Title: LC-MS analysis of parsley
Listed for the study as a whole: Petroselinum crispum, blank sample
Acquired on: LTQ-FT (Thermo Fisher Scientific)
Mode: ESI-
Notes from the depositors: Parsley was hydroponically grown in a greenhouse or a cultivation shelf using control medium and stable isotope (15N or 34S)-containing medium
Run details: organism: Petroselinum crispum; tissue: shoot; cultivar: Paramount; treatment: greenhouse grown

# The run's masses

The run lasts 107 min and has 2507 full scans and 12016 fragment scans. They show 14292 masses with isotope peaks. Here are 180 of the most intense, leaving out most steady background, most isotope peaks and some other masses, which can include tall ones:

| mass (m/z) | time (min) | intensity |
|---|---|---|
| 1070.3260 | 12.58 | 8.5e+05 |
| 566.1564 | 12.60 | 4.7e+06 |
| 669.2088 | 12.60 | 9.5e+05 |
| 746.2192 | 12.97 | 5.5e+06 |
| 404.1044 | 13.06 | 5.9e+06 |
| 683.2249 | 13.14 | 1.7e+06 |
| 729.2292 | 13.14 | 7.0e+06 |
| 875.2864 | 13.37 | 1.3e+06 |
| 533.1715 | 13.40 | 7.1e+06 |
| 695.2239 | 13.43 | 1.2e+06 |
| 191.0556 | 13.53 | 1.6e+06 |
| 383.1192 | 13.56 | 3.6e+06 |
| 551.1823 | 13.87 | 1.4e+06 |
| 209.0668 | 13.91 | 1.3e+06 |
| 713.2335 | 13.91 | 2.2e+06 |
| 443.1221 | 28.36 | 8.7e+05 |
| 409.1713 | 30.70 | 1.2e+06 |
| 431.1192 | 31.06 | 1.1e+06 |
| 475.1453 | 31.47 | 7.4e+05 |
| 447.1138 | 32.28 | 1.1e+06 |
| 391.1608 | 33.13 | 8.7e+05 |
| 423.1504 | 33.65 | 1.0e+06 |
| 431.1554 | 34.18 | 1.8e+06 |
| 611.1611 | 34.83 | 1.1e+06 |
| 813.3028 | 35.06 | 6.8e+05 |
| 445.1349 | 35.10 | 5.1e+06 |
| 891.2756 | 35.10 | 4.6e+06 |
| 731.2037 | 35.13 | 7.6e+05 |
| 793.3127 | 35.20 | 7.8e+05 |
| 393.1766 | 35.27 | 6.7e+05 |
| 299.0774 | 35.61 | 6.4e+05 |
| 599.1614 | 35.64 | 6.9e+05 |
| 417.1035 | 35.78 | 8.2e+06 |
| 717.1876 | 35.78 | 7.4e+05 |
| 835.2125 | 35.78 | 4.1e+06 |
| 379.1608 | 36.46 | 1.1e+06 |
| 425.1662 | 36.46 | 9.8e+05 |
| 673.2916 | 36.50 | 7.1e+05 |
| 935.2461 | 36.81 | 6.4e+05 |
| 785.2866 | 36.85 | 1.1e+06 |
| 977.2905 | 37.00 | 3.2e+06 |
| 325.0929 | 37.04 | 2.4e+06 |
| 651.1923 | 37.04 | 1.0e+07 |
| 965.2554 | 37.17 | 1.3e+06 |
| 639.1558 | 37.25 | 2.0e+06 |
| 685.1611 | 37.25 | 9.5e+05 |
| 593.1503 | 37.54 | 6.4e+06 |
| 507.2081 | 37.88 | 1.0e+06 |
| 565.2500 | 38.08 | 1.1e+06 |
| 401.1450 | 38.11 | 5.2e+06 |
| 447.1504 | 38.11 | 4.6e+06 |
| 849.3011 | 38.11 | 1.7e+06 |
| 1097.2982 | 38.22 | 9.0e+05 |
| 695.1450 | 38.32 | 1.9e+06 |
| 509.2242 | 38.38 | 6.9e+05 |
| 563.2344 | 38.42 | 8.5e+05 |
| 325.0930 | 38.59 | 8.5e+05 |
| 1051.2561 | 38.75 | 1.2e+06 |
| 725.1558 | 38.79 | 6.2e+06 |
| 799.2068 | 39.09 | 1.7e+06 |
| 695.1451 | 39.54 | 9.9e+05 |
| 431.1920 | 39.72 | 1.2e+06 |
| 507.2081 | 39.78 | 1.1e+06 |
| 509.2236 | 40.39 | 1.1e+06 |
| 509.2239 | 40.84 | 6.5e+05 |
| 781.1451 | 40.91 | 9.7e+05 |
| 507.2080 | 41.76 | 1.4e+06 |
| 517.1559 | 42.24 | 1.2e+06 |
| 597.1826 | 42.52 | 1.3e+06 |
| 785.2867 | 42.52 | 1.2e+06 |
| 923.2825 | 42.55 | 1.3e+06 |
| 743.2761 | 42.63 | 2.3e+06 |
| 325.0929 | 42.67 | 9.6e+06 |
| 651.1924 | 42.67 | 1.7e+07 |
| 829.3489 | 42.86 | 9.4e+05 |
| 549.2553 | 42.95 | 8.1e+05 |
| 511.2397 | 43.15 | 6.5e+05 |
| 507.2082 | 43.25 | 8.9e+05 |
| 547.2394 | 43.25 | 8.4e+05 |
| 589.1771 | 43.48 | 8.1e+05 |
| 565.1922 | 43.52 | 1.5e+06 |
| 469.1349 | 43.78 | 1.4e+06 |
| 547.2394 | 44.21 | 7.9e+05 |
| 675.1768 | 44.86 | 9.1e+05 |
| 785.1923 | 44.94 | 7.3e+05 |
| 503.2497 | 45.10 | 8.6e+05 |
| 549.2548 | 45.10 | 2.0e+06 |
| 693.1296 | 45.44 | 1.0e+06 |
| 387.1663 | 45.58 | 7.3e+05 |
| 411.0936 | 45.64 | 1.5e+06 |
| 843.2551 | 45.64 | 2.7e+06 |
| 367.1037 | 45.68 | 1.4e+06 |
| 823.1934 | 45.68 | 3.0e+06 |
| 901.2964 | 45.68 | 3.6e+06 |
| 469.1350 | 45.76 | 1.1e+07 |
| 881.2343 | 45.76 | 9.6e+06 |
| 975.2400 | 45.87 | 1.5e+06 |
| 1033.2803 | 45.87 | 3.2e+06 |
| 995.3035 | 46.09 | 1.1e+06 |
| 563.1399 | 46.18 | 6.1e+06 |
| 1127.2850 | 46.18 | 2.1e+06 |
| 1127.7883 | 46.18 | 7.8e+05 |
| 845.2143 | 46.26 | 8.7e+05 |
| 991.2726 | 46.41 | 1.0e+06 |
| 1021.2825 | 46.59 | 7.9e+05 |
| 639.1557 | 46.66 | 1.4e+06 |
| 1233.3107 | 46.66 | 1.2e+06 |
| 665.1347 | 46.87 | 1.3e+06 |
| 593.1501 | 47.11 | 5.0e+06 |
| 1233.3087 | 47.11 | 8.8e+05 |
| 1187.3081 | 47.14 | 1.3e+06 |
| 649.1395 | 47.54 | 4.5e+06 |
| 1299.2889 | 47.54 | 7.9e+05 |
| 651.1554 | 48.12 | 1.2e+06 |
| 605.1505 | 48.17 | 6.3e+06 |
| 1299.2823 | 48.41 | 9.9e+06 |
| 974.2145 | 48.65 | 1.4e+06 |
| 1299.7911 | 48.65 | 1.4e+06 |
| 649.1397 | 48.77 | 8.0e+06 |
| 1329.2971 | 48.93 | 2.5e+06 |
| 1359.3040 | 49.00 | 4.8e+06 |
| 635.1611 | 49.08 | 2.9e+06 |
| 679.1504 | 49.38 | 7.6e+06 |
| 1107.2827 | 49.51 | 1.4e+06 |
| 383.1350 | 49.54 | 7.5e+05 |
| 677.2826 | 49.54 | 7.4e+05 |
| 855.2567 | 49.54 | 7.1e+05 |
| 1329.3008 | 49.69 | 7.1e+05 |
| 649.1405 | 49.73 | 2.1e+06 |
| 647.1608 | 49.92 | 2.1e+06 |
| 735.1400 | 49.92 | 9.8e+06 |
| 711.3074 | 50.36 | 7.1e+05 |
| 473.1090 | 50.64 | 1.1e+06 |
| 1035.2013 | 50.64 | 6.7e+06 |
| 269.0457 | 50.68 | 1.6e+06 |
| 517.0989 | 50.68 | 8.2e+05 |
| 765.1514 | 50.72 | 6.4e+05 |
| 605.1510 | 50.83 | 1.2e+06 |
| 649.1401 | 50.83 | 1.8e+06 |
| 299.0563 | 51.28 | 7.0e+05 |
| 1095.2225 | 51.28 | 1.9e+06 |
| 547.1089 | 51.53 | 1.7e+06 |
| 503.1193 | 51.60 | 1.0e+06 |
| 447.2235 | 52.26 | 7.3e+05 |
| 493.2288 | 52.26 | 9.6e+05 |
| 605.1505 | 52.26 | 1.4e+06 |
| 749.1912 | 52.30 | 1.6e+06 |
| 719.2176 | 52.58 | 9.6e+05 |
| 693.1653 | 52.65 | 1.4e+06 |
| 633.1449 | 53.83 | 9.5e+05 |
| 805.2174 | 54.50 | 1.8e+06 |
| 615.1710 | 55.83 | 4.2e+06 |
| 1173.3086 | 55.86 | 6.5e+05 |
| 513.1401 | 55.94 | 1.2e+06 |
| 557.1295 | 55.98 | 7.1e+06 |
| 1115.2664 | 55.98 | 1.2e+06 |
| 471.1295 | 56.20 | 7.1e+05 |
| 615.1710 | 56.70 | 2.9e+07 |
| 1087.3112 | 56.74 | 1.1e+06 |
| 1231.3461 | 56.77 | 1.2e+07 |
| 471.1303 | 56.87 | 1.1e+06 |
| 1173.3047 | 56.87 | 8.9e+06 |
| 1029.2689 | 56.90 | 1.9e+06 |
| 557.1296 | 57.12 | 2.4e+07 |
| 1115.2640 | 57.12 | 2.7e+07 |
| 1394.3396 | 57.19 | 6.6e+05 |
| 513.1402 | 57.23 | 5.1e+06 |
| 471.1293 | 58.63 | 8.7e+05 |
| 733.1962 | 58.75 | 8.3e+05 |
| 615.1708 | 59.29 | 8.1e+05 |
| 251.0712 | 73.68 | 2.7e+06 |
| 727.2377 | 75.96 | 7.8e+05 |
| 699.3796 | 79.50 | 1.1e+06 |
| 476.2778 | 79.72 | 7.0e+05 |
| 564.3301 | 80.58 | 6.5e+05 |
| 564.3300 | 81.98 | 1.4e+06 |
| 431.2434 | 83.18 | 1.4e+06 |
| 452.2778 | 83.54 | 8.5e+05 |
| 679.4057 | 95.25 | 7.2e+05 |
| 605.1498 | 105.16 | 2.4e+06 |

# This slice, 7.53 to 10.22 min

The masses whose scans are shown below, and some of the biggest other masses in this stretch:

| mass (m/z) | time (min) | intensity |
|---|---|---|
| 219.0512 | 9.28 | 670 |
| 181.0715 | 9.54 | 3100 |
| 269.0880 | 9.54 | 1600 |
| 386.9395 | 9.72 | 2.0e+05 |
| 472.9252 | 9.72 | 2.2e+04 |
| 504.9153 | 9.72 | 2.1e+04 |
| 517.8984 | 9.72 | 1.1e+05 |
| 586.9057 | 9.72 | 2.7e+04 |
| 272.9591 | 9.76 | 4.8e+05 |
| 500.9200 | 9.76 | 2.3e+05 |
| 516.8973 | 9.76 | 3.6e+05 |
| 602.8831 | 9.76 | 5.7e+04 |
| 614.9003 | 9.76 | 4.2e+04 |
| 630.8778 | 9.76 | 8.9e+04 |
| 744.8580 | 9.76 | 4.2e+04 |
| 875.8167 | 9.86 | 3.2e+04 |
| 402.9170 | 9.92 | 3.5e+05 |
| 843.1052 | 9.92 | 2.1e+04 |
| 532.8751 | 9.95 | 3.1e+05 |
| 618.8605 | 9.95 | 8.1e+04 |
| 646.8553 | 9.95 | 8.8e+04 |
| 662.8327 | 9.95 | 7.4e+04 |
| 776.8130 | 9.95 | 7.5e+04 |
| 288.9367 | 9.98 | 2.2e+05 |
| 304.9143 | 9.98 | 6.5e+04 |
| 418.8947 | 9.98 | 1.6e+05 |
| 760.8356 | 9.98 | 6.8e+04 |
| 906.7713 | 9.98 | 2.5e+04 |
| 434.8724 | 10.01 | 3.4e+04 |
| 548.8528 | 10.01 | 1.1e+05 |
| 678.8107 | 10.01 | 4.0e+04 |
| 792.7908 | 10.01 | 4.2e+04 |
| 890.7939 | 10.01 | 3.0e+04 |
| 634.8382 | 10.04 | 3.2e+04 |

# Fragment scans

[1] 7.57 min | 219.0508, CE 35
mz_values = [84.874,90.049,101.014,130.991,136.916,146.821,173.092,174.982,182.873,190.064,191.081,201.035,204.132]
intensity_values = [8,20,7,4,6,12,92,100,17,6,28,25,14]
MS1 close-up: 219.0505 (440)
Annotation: Tentative composition C8H11O7-. Some main peaks are unassigned, so the spectrum may be mixed.

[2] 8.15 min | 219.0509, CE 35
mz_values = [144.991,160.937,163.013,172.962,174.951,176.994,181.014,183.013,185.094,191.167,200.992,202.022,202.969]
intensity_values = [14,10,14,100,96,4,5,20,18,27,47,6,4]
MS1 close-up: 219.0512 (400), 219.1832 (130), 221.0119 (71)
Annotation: Tentative composition C8H11O7-. This scan alone may not settle the call. Some main peaks are unassigned, so the spectrum may be mixed.

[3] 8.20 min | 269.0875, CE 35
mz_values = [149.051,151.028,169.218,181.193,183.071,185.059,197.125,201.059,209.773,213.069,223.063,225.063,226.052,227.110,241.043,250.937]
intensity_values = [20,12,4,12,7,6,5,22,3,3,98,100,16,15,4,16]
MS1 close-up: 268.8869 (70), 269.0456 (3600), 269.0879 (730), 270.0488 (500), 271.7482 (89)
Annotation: Tentative composition C9H17O9-. Another ion of the same compound would help confirm this. Some main peaks are unassigned, so the spectrum may be mixed. The spectrum may be mixed.

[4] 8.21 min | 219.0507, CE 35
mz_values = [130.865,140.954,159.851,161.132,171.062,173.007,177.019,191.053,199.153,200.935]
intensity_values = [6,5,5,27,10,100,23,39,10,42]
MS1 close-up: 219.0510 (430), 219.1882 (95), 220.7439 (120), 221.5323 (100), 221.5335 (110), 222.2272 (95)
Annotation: Tentative composition C8H11O7-. Some main peaks are unassigned, so the spectrum may be mixed.

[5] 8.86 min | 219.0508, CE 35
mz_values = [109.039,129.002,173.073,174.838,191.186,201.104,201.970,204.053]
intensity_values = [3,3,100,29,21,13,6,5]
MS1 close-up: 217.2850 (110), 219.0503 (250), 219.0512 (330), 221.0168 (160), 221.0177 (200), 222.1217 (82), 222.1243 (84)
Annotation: Tentative composition C8H11O7-. Some main peaks are unassigned, so the spectrum may be mixed.

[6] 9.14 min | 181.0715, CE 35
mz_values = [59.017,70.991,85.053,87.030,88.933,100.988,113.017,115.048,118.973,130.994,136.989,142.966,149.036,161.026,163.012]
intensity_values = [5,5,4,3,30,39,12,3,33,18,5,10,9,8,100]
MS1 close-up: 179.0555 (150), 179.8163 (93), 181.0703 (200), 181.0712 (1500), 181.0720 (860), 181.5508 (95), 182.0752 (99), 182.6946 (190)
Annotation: Tentative composition C6H13O6-. Some main peaks are unassigned, so the spectrum may be mixed.

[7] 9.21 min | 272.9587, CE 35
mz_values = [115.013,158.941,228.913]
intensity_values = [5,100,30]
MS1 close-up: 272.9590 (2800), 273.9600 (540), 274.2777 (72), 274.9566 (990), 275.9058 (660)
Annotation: Likely inorganic or metal-containing ion.

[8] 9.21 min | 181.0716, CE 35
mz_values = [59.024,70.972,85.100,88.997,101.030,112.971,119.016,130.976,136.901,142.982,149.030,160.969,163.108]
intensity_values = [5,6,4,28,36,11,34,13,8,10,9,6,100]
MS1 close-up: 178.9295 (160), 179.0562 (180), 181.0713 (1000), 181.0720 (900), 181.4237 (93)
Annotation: Tentative composition C6H13O6-. This scan alone may not settle the call. Some main peaks are unassigned, so the spectrum may be mixed.

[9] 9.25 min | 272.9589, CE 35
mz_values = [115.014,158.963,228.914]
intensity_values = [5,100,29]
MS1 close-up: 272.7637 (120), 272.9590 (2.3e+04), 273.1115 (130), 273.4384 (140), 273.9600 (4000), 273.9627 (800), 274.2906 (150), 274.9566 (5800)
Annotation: Likely inorganic or metal-containing ion.

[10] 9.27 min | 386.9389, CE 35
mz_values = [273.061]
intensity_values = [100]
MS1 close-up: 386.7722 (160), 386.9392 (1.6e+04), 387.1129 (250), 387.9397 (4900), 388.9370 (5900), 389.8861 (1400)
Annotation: Likely inorganic or metal-containing ion. This scan alone may not settle the call.

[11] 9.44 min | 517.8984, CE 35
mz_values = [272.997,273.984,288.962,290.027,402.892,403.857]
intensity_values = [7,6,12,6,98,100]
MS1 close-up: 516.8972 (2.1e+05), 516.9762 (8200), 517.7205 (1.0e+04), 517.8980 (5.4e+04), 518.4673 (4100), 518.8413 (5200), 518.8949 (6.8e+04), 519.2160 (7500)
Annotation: Likely inorganic or metal-containing ion.

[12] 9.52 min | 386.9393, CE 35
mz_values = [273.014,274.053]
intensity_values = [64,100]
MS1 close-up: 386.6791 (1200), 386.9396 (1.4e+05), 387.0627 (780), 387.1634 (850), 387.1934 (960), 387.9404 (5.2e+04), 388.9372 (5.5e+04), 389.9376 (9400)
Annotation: Likely inorganic or metal-containing ion. This scan alone may not settle the call.

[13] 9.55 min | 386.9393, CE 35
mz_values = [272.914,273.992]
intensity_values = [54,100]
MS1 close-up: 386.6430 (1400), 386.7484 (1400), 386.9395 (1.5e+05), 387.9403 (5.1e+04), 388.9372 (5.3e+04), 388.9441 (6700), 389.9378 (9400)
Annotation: Likely inorganic or metal-containing ion. This scan alone may not settle the call.

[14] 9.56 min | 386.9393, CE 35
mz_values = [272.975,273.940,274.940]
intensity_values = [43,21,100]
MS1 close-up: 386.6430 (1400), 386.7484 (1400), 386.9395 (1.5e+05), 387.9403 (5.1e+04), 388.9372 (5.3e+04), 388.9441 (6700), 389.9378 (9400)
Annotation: Likely inorganic or metal-containing ion.

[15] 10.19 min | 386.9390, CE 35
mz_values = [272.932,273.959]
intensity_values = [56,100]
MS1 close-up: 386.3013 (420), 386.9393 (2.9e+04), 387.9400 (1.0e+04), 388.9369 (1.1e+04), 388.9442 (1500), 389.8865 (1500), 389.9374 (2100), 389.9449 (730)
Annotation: Likely inorganic or metal-containing ion.

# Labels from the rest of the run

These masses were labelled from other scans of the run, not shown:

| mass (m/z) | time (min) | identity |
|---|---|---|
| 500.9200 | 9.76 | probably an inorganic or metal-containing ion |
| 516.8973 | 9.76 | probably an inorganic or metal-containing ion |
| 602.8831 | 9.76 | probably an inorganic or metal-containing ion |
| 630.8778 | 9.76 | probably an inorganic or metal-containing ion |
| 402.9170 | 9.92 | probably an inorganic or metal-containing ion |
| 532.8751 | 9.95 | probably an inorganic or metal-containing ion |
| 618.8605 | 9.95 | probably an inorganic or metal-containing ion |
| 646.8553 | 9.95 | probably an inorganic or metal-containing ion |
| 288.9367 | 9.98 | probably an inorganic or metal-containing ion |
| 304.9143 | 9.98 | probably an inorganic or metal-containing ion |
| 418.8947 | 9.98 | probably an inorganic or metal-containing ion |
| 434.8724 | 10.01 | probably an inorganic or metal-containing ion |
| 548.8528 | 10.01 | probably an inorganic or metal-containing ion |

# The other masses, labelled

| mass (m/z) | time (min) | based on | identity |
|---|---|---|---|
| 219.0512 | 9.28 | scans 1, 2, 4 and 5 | tentatively C8H11O7- (the spectrum may be mixed) |
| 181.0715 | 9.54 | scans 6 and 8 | tentatively C6H13O6- (the spectrum may be mixed) |
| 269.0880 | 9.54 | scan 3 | tentatively C9H17O9- (the spectrum may be mixed) |
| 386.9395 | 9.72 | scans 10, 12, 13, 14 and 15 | probably an inorganic or metal-containing ion |
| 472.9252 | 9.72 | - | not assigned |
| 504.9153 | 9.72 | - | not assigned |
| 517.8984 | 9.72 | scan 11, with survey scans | probably an isotope peak of 516.8973 |
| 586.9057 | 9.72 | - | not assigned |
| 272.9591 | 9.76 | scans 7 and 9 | probably an inorganic or metal-containing ion |
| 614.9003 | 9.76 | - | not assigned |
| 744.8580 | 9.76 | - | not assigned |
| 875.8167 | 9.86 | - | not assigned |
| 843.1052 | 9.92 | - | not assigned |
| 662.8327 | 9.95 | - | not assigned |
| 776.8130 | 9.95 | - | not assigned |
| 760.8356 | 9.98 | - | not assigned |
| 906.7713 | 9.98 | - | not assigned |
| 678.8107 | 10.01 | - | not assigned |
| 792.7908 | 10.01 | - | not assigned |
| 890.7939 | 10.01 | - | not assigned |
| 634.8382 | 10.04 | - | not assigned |